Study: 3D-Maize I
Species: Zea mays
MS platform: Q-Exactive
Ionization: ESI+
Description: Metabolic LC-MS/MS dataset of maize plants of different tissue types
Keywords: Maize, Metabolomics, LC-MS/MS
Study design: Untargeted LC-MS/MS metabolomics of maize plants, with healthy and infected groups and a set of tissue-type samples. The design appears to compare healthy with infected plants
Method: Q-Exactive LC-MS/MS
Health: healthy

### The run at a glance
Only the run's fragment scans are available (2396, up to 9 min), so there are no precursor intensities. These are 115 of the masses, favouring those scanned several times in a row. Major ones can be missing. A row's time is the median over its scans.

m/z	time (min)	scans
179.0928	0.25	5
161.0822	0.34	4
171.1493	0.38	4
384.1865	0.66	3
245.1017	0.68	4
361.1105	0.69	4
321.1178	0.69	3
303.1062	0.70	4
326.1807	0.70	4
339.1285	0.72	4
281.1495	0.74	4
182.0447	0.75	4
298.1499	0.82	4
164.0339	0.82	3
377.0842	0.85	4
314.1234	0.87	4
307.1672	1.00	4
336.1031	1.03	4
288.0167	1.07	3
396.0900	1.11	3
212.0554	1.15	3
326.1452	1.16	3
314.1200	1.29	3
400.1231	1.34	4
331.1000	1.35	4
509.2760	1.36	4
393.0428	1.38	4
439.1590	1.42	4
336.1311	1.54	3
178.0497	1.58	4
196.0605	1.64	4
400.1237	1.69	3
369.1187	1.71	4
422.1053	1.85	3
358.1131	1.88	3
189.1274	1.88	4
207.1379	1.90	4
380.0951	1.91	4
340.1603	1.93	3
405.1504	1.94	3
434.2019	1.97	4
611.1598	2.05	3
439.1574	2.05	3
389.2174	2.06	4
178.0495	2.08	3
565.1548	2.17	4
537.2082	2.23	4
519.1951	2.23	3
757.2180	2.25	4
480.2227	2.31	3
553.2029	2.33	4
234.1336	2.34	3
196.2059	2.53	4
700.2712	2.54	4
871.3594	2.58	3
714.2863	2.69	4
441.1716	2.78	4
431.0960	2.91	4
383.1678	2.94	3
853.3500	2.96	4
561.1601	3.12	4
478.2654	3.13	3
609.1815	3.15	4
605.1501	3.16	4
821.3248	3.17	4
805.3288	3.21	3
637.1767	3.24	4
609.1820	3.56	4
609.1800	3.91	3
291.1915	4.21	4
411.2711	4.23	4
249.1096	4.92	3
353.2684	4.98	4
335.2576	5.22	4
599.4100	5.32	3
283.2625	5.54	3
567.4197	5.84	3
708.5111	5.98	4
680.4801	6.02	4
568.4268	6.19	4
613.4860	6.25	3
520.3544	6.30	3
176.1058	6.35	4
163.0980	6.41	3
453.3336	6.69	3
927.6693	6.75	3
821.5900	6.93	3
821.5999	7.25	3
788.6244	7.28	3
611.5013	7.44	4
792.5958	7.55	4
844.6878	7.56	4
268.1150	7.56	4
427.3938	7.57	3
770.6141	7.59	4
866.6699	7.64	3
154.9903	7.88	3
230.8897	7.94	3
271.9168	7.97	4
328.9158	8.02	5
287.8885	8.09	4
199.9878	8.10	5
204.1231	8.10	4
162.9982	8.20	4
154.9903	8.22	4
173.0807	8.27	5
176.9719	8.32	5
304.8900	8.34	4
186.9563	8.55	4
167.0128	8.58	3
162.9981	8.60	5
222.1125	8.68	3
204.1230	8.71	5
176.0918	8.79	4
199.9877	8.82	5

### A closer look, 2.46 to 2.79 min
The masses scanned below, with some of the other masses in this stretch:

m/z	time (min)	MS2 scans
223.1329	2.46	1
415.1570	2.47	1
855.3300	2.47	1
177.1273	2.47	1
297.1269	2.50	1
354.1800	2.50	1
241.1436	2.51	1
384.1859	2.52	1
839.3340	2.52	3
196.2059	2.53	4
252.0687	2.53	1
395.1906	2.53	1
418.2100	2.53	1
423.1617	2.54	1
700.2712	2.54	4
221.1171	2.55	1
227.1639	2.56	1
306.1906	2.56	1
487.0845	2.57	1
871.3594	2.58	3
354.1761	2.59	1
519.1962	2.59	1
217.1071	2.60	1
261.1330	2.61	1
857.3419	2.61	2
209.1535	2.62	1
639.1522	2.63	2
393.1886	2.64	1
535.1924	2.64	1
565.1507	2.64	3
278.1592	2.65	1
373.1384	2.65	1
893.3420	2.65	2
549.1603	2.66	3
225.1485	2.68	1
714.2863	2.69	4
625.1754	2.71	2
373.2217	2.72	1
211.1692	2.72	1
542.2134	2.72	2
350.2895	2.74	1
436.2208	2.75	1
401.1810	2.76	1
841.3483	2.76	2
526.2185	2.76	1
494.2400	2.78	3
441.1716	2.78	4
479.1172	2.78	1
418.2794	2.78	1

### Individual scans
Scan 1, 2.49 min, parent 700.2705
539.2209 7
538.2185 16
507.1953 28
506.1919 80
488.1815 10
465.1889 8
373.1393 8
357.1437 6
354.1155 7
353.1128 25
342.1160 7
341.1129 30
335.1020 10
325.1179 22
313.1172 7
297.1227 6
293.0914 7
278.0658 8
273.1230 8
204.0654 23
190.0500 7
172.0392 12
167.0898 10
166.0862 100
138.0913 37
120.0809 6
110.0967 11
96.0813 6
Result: Ion formula probably C34H42N3O13+. Confidence 0.67.
Peak formulas, by exact mass:
538.2185 = C28H32N3O8+
506.1919 = C27H28N3O7+
488.1815 = C27H26N3O6+
465.1889 = C22H29N2O9+
373.1393 = C19H21N2O6+
357.1437 = C19H21N2O5+
353.1128 = C19H17N2O5+
341.1129 = C18H17N2O5+
335.1020 = C19H15N2O4+
325.1179 = C18H17N2O4+
297.1227 = C17H17N2O3+
293.0914 = C17H13N2O3+
278.0658 = C13H12NO6+
273.1230 = C15H17N2O3+
204.0654 = C11H10NO3+
190.0500 = C10H8NO3+
172.0392 = C10H6NO2+
166.0862 = C9H12NO2+
138.0913 = C8H12NO+
120.0809 = C8H10N+
110.0967 = C7H12N+
96.0813 = C6H10N+

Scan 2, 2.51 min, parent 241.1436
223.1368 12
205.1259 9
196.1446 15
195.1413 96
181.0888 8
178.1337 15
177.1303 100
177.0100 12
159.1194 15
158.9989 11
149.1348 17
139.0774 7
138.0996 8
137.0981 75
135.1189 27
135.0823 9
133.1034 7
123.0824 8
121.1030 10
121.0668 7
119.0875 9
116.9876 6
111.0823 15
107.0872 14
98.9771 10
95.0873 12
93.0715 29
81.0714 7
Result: Composition C13H21O4+; not identified further. This ion alone may not settle the call. Much of the strong signal is not assigned to this ion.

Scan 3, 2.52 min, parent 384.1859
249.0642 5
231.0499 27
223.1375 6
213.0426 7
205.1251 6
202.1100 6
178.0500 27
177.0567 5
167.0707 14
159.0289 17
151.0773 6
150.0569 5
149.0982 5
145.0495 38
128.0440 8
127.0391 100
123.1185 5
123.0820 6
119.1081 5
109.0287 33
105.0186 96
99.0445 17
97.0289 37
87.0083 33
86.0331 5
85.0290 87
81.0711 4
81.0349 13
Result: Composition C15H30NO10+; not identified further. Confidence 1.00. Likely class: Organooxygen compounds.
Peak formulas, by exact mass:
178.0500 = C9H8NO3+
167.0707 = C9H11O3+
159.0289 = C6H7O5+
145.0495 = C6H9O4+
127.0391 = C6H7O3+
109.0287 = C6H5O2+
105.0186 = C3H5O4+
99.0445 = C5H7O2+
97.0289 = C5H5O2+
87.0083 = C3H3O3+
85.0290 = C4H5O2+

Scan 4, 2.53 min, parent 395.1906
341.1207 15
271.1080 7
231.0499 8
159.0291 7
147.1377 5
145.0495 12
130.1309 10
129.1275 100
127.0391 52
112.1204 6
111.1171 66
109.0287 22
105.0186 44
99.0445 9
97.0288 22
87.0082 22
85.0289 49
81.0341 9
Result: C17H31O10+; most likely C17H30O10 as [M+H]+. No structure assigned. Confidence 0.96. Likely class: Fatty Acyls.
Peak formulas, by exact mass:
159.0291 = C6H7O5+
147.1377 = C8H19O2+
145.0495 = C6H9O4+
129.1275 = C8H17O+
127.0391 = C6H7O3+
111.1171 = C8H15+
109.0287 = C6H5O2+
105.0186 = C3H5O4+
99.0445 = C5H7O2+
97.0288 = C5H5O2+
87.0082 = C3H3O3+
85.0289 = C4H5O2+
81.0341 = C5H5O+

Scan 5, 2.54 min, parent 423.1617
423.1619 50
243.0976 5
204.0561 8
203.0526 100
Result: C19H28NaO9+; most likely C19H28O9 as [M+Na]+. No structure assigned. Confidence 0.85.
Peak formulas, by exact mass:
423.1619 = C19H28NaO9+ (precursor)
203.0526 = C6H12NaO6+

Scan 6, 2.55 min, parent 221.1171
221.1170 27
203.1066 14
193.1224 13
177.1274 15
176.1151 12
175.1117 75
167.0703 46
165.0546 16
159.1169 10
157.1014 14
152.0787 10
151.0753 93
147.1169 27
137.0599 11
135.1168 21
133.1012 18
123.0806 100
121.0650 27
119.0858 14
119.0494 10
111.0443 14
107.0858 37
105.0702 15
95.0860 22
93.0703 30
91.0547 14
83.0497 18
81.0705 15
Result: Composition C13H17O3+; not identified further. Confidence 1.00.
Peak formulas, by exact mass:
221.1170 = C13H17O3+ (precursor)
203.1066 = C13H15O2+ loss of H2O
193.1224 = C12H17O2+ loss of CO
177.1274 = C12H17O+ loss of CO2
175.1117 = C12H15O+ loss of CH2O2
167.0703 = C9H11O3+ loss of C4H6
165.0546 = C9H9O3+ loss of C4H8
159.1169 = C12H15+ loss of CH2O3
157.1014 = C12H13+ loss of CH2O2 + H2O
151.0753 = C9H11O2+ loss of C4H6O
147.1169 = C11H15+ loss of C2H2O3
137.0599 = C8H9O2+ loss of C5H8O
135.1168 = C10H15+ loss of C3H2O3
133.1012 = C10H13+ loss of C3H4O3
123.0806 = C8H11O+ loss of C5H6O2
121.0650 = C8H9O+
119.0858 = C9H11+
119.0494 = C8H7O+
111.0443 = C6H7O2+
107.0858 = C8H11+
105.0702 = C8H9+
95.0860 = C7H11+
93.0703 = C7H9+
91.0547 = C7H7+
83.0497 = C5H7O+
81.0705 = C6H9+

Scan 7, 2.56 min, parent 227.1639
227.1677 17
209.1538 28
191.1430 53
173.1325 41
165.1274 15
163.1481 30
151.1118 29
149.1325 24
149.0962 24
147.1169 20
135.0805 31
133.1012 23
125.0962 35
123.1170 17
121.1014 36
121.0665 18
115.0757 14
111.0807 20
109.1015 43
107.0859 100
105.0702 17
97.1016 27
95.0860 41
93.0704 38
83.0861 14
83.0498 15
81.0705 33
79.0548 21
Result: Composition C13H23O3+; not identified further. Confidence 1.00.
Peak formulas, by exact mass:
209.1538 = C13H21O2+ loss of H2O
191.1430 = C13H19O+ loss of 2 H2O
173.1325 = C13H17+ loss of 3 H2O
165.1274 = C11H17O+ loss of C2H6O2
163.1481 = C12H19+ loss of CH2O2 + H2O
151.1118 = C10H15O+ loss of C3H8O2
149.1325 = C11H17+ loss of C2H6O3
149.0962 = C10H13O+
147.1169 = C11H15+
133.1012 = C10H13+
125.0962 = C8H13O+
123.1170 = C9H15+
121.1014 = C9H13+
115.0757 = C6H11O2+
111.0807 = C7H11O+
109.1015 = C8H13+
107.0859 = C8H11+
105.0702 = C8H9+
97.1016 = C7H13+
95.0860 = C7H11+
93.0704 = C7H9+
83.0861 = C6H11+
83.0498 = C5H7O+
81.0705 = C6H9+
79.0548 = C6H7+

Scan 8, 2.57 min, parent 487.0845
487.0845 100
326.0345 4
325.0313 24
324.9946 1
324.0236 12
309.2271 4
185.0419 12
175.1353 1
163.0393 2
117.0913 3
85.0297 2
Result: Hyperoside, O=c1c(OC2OC(CO)C(O)C(O)C2O)c(-c2ccc(O)c(O)c2)oc2cc(O)cc(O)c12 or a close isomer (C21H20O12, [M+Na]+). Confidence 1.00. Likely class: Flavonoids.
Peak formulas, by exact mass:
487.0845 = C21H20NaO12+ (precursor)
325.0313 = C15H10NaO7+
324.0236 = C15H9NaO7+•
185.0419 = C6H10NaO5+
163.0393 = C9H7O3+
117.0913 = C6H13O2+

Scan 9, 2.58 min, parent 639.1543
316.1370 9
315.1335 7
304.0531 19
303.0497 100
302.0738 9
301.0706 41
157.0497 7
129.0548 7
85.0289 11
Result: Composition C28H31O17+; not identified further. Confidence 1.00. Likely class: Flavonoids.
Peak formulas, by exact mass:
303.0497 = C15H11O7+
301.0706 = C16H13O6+
157.0497 = C7H9O4+
129.0548 = C6H9O3+
85.0289 = C4H5O2+

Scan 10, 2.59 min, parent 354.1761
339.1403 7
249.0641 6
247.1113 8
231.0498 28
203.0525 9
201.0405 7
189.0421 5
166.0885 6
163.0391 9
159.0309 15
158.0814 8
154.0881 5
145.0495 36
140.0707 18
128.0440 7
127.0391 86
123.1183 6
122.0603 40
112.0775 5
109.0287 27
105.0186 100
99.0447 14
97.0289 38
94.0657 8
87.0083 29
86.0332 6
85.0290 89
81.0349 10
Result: Composition C14H28NO9+; not identified further. Confidence 1.00. Likely class: Fatty Acyls.
Peak formulas, by exact mass:
163.0391 = C9H7O3+
159.0309 = C9H5NO2+•
158.0814 = C7H12NO3+
145.0495 = C6H9O4+
127.0391 = C6H7O3+
109.0287 = C6H5O2+
105.0186 = C3H5O4+
99.0447 = C5H7O2+
97.0289 = C5H5O2+
87.0083 = C3H3O3+
85.0290 = C4H5O2+

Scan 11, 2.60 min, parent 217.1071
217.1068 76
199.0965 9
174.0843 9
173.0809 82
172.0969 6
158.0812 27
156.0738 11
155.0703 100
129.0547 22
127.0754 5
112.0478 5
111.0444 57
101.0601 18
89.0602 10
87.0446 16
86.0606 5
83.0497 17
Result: [M+H]+ of C10H16O5; a weak lead is Lactone G (AA-DEG), O=C1CCCCC(=O)OCCOCCO1 or something close to it. Confidence 0.62.
Peak formulas, by exact mass:
217.1068 = C10H17O5+ (precursor)
199.0965 = C10H15O4+ loss of H2O
173.0809 = C8H13O4+ loss of C2H4O
155.0703 = C8H11O3+ loss of C2H6O2
129.0547 = C6H9O3+ loss of C4H8O2
127.0754 = C7H11O2+ loss of C3H6O3
111.0444 = C6H7O2+
101.0601 = C5H9O2+
89.0602 = C4H9O2+
87.0446 = C4H7O2+
83.0497 = C5H7O+
Chance of each structure for C10H16O5 [M+H]+:
0.31 Lactone G (AA-DEG), O=C1CCCCC(=O)OCCOCCO1
0.69 none of these

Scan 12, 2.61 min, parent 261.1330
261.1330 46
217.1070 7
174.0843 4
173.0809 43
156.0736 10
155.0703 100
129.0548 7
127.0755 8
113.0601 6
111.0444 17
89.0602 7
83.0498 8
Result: [M+H]+ of C12H20O6; best candidate, uncertain: 1,4,7,10-tetraoxacyclohexadecane-11,16-dione, O=C1CCCCC(=O)OCCOCCOCCO1. Confidence 0.53.
Peak formulas, by exact mass:
261.1330 = C12H21O6+ (precursor)
217.1070 = C10H17O5+ loss of C2H4O
173.0809 = C8H13O4+ loss of C4H8O2
155.0703 = C8H11O3+
129.0548 = C6H9O3+
127.0755 = C7H11O2+
113.0601 = C6H9O2+
111.0444 = C6H7O2+
89.0602 = C4H9O2+
83.0498 = C5H7O+
Chance of each structure for C12H20O6 [M+H]+:
0.53 1,4,7,10-tetraoxacyclohexadecane-11,16-dione, O=C1CCCCC(=O)OCCOCCOCCO1
0.47 none of these

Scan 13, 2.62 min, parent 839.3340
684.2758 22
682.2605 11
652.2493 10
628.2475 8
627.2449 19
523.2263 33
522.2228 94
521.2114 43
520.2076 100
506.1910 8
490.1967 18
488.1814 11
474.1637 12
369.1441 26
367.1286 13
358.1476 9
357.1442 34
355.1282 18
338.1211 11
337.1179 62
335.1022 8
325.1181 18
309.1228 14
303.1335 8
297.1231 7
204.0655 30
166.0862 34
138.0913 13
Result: Ion formula probably C41H51N4O15+. Confidence 0.72.
Peak formulas, by exact mass:
684.2758 = C34H42N3O12+
682.2605 = C34H40N3O12+
652.2493 = C33H38N3O11+
522.2228 = C28H32N3O7+
520.2076 = C28H30N3O7+
490.1967 = C27H28N3O6+
488.1814 = C27H26N3O6+
369.1441 = C20H21N2O5+
367.1286 = C20H19N2O5+
357.1442 = C19H21N2O5+
355.1282 = C19H19N2O5+
337.1179 = C19H17N2O4+
335.1022 = C19H15N2O4+
325.1181 = C18H17N2O4+
309.1228 = C18H17N2O3+
303.1335 = C16H19N2O4+
297.1231 = C17H17N2O3+
204.0655 = C11H10NO3+
166.0862 = C9H12NO2+
138.0913 = C8H12NO+

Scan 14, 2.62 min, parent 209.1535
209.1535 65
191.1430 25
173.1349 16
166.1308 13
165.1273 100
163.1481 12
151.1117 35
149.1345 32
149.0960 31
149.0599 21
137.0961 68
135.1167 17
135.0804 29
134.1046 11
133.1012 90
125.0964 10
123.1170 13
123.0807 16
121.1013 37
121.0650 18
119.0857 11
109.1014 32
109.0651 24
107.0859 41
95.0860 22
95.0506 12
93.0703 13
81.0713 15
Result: Composition C13H21O2+; not identified further. Confidence 1.00.
Peak formulas, by exact mass:
209.1535 = C13H21O2+ (precursor)
191.1430 = C13H19O+ loss of H2O
165.1273 = C11H17O+ loss of C2H4O
163.1481 = C12H19+ loss of CH2O2
151.1117 = C10H15O+ loss of C3H6O
149.0960 = C10H13O+ loss of C3H8O
137.0961 = C9H13O+ loss of C4H8O
135.1167 = C10H15+ loss of C3H6O2
135.0804 = C9H11O+ loss of C4H10O
133.1012 = C10H13+ loss of C3H8O2
125.0964 = C8H13O+ loss of C5H8O
123.1170 = C9H15+ loss of C4H6O2
123.0807 = C8H11O+ loss of C5H10O
121.1013 = C9H13+ loss of C4H8O2
121.0650 = C8H9O+ loss of C5H12O
119.0857 = C9H11+ loss of C4H10O2
109.1014 = C8H13+
109.0651 = C7H9O+
107.0859 = C8H11+
95.0860 = C7H11+
93.0703 = C7H9+

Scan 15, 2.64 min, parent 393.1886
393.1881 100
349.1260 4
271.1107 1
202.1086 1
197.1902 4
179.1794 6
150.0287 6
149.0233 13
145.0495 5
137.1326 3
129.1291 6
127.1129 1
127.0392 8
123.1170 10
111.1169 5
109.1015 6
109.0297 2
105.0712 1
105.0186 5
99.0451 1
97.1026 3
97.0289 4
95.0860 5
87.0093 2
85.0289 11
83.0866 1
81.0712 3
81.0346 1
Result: Ion formula probably C19H30NaO7+. Confidence 0.54.
Peak formulas, by exact mass:
393.1881 = C19H30NaO7+ (precursor)
349.1260 = C16H22NaO7+ loss of C3H8
197.1902 = C13H25O+
179.1794 = C13H23+
149.0233 = C8H5O3+
145.0495 = C6H9O4+
137.1326 = C10H17+
127.1129 = C8H15O+
127.0392 = C6H7O3+
123.1170 = C9H15+
111.1169 = C8H15+
109.1015 = C8H13+
105.0186 = C3H5O4+
99.0451 = C5H7O2+
97.0289 = C5H5O2+
95.0860 = C7H11+
85.0289 = C4H5O2+
83.0866 = C6H11+
81.0346 = C5H5O+

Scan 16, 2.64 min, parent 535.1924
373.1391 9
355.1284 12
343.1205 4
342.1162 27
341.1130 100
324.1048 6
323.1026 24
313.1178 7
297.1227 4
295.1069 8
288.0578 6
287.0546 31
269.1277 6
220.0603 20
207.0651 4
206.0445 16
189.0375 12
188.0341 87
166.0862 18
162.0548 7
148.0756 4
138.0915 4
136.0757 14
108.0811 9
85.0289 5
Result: Ranked ion formulas (unconfirmed): C25H31N2O11+, score 0.35. Neutral losses: C6H12O6 to 355.1284. Small ions: 108.0811 C7H10N+, 85.0289 C4H5O2+.

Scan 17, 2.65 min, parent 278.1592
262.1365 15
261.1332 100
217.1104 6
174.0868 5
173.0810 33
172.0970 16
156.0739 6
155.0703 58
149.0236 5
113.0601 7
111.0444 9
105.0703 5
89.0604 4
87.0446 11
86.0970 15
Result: Appears at about the same time as scan 12, and the two masses fit one molecule, C12H20O6, as [M+H]+ there and [M+NH4]+ here. [M+NH4]+ of C12H20O6; best candidate, uncertain: 1,4,7,10-tetraoxacyclohexadecane-11,16-dione, O=C1CCCCC(=O)OCCOCCOCCO1. Confidence 0.59.
Peak formulas, by exact mass:
261.1332 = C12H21O6+ loss of NH3
173.0810 = C8H13O4+
172.0970 = C8H14NO3+
149.0236 = C8H5O3+
113.0601 = C6H9O2+
111.0444 = C6H7O2+
105.0703 = C8H9+
89.0604 = C4H9O2+
87.0446 = C4H7O2+
Chance of each structure for C12H20O6 [M+NH4]+:
0.59 1,4,7,10-tetraoxacyclohexadecane-11,16-dione, O=C1CCCCC(=O)OCCOCCOCCO1
0.41 none of these

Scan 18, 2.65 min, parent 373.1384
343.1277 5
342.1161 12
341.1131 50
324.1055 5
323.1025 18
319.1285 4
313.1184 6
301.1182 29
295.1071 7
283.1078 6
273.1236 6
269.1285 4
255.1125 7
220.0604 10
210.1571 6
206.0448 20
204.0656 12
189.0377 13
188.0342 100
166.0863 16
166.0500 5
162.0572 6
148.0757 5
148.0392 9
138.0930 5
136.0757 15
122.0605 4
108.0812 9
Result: Ion formula probably C19H21N2O6+. This scan alone may not settle the call. Confidence 0.80.
Peak formulas, by exact mass:
341.1131 = C18H17N2O5+ loss of CH4O
323.1025 = C18H15N2O4+
319.1285 = C16H19N2O5+ loss of C3H2O
313.1184 = C17H17N2O4+ loss of C2H4O2
301.1182 = C16H17N2O4+ loss of C3H4O2
295.1071 = C17H15N2O3+ loss of C2H6O3
283.1078 = C16H15N2O3+ loss of C3H6O3
273.1236 = C15H17N2O3+
269.1285 = C16H17N2O2+
255.1125 = C15H15N2O2+
220.0604 = C11H10NO4+
206.0448 = C10H8NO4+
204.0656 = C11H10NO3+
188.0342 = C10H6NO3+
166.0863 = C9H12NO2+
166.0500 = C8H8NO3+
148.0757 = C9H10NO+
148.0392 = C8H6NO2+
136.0757 = C8H10NO+
122.0605 = C7H8NO+
108.0812 = C7H10N+

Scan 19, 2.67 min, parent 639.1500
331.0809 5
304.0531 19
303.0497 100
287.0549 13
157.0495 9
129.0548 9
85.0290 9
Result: Ranked ion formulas (unconfirmed): C35H27O12+, score 0.58. The first would be C35H26O12 as [M+H]+. Under C35H27O12+: peaks explained: 331.0809 C17H15O7+, 303.0497 C15H11O7+, 287.0549 C15H11O6+, 157.0495 C7H9O4+, 129.0548 C6H9O3+, 85.0290 C4H5O2+.

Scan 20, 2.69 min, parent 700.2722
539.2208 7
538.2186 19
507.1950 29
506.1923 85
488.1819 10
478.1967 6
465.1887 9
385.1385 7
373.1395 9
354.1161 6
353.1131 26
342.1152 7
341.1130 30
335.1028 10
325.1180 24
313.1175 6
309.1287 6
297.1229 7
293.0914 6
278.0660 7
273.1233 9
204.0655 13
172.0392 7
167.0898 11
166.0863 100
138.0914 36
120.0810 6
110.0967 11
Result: Ion formula probably C34H42N3O13+. Confidence 0.67.
Peak formulas, by exact mass:
538.2186 = C28H32N3O8+
506.1923 = C27H28N3O7+
488.1819 = C27H26N3O6+
478.1967 = C26H28N3O6+
465.1887 = C22H29N2O9+
385.1385 = C20H21N2O6+
373.1395 = C19H21N2O6+
353.1131 = C19H17N2O5+
341.1130 = C18H17N2O5+
335.1028 = C19H15N2O4+
325.1180 = C18H17N2O4+
313.1175 = C17H17N2O4+
297.1229 = C17H17N2O3+
293.0914 = C17H13N2O3+
278.0660 = C13H12NO6+
273.1233 = C15H17N2O3+
204.0655 = C11H10NO3+
172.0392 = C10H6NO2+
166.0863 = C9H12NO2+
138.0914 = C8H12NO+
120.0810 = C8H10N+
110.0967 = C7H12N+

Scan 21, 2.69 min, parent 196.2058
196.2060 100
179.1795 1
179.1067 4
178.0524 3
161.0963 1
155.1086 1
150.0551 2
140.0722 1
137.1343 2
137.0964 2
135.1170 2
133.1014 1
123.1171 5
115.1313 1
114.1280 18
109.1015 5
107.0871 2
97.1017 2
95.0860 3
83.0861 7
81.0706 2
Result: [M+H]+ of C13H25N; best candidate, uncertain: N,N-Dicyclohexylmethylamine, CN(C1CCCCC1)C1CCCCC1. Confidence 0.52. Likely class: Organonitrogen compounds.
Peak formulas, by exact mass:
196.2060 = C13H26N+ (precursor)
179.1795 = C13H23+ loss of NH3
123.1171 = C9H15+ loss of C4H11N
114.1280 = C7H16N+ loss of C6H10
109.1015 = C8H13+ loss of C5H13N
97.1017 = C7H13+ loss of C6H13N
95.0860 = C7H11+
83.0861 = C6H11+
81.0706 = C6H9+
Chance of each structure for C13H25N [M+H]+:
0.52 N,N-Dicyclohexylmethylamine, CN(C1CCCCC1)C1CCCCC1
0.03 CCC=CCCCNC1CCCCC1 (in silico)
0.45 none of these

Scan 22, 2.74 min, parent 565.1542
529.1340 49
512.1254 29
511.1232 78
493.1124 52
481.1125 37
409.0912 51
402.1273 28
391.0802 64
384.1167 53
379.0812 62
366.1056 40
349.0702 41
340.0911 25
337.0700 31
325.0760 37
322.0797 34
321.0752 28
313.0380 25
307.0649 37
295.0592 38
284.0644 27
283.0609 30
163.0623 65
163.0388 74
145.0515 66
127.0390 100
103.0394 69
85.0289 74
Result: C26H29O14+; most likely C26H28O14 as [M+H]+. No structure assigned. Confidence 0.90. Likely class: Flavonoids.
Peak formulas, by exact mass:
529.1340 = C26H25O12+ loss of 2 H2O
511.1232 = C26H23O11+ loss of 3 H2O
493.1124 = C26H21O10+
481.1125 = C25H21O10+
337.0700 = C19H13O6+
325.0760 = C11H17O11+
321.0752 = C19H13O5+
295.0592 = C17H11O5+
283.0609 = C16H11O5+
163.0388 = C9H7O3+
127.0390 = C6H7O3+
103.0394 = C4H7O3+
85.0289 = C4H5O2+
Chance of each structure for C26H28O14 [M+H]+:
0.26 Schaftoside, O=c1cc(-c2ccc(O)cc2)oc2c(C3OCC(O)C(O)C3O)c(O)c(C3OC(CO)C(O)C(O)C3O)c(O)c12
0.11 Isoschaftoside, O=c1cc(-c2ccc(O)cc2)oc2c(C3OC(CO)C(O)C(O)C3O)c(O)c(C3OCC(O)C(O)C3O)c(O)c12
0.05 O=c1c(C2OCC(O)C(O)C2O)c(-c2ccc(O)cc2)oc2cc(O)c(C3OC(CO)C(O)C(O)C3O)c(O)c12
0.04 O=c1c(C2OCC(O)C(O)C2O)c(-c2ccc(O)cc2)oc2c(C3OC(CO)C(O)C(O)C3O)c(O)cc(O)c12
0.54 none of these

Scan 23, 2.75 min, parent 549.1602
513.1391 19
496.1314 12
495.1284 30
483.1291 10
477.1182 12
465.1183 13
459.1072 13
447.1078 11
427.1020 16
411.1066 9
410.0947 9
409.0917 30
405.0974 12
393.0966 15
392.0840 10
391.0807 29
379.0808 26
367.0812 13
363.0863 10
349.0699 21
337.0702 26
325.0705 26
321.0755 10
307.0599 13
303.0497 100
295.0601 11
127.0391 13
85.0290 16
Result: Level 3: related to the [M+H]+ ion of Isoschaftoside, O=c1cc(-c2ccc(O)cc2)oc2c(C3OC(CO)C(O)C(O)C3O)c(O)c(C3OCC(O)C(O)C3O)c(O)c12, with -O (-15.9949 Da). Formula C26H28O13, [M+H]+. The scaffold is a hypothesis.
Peak formulas, by exact mass:
513.1391 = C26H25O11+ loss of 2 H2O
495.1284 = C26H23O10+ loss of 3 H2O
483.1291 = C25H23O10+
477.1182 = C26H21O9+
465.1183 = C25H21O9+
459.1072 = C26H19O8+
447.1078 = C25H19O8+
427.1020 = C22H19O9+
411.1066 = C22H19O8+
405.0974 = C23H17O7+
367.0812 = C20H15O7+
337.0702 = C19H13O6+
325.0705 = C18H13O6+
321.0755 = C19H13O5+
307.0599 = C18H11O5+
295.0601 = C17H11O5+

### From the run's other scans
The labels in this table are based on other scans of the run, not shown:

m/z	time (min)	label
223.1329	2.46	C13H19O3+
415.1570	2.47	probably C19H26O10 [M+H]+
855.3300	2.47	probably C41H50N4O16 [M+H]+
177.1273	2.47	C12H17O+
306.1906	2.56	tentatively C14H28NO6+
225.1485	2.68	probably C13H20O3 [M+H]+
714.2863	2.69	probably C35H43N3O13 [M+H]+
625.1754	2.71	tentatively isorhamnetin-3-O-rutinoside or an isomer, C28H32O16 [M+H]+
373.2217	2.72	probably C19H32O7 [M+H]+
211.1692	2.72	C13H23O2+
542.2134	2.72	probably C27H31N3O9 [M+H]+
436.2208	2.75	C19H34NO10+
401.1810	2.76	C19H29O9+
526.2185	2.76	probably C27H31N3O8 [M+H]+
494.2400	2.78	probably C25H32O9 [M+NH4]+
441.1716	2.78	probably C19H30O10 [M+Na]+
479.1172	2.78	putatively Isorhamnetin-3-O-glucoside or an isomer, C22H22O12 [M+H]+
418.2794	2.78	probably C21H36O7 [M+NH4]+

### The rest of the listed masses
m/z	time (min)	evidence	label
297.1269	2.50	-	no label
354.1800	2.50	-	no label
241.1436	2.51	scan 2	probably C13H21O4+ (the spectrum may be mixed)
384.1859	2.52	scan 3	C15H30NO10+
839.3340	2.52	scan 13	tentatively C41H51N4O15+
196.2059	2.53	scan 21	tentatively N,N-Dicyclohexylmethylamine, C13H25N [M+H]+, usually a lab contaminant
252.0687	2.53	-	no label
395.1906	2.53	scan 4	probably C17H30O10 [M+H]+
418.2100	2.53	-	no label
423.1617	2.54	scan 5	probably C19H28O9 [M+Na]+
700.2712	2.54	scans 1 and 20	tentatively C34H42N3O13+
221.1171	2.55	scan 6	C13H17O3+
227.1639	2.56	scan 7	C13H23O3+
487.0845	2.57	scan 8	Hyperoside or an isomer, C21H20O12 [M+Na]+
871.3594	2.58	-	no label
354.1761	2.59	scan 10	C14H28NO9+
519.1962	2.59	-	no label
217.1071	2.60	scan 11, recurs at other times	tentatively Lactone G (AA-DEG) or an isomer, C10H16O5 [M+H]+, usually a lab contaminant (perhaps background, or a peak's tail)
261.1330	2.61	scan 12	tentatively 1,4,7,10-tetraoxacyclohexadecane-11,16-dione, C12H20O6 [M+H]+, usually a lab contaminant
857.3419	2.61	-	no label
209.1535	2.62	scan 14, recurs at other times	C13H21O2+ (perhaps background, or a peak's tail)
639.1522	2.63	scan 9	C28H31O17+
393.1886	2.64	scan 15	tentatively C19H30NaO7+
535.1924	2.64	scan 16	no label
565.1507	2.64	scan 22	probably C26H28O14 [M+H]+
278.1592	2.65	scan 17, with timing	probably [M+NH4]+ of the molecule that gives 261.1330 (tentatively 1,4,7,10-tetraoxacyclohexadecane-11,16-dione), usually a lab contaminant
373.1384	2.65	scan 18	tentatively C19H21N2O6+
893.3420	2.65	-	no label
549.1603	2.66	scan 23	probably C26H28O13 [M+H]+
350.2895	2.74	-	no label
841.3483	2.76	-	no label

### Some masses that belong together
- At 2.61 min, 2 masses probably come from one molecule, tentatively 1,4,7,10-tetraoxacyclohexadecane-11,16-dione (C12H20O6), usually a lab contaminant: 261.1330 [M+H]+ and 278.1592 [M+NH4]+.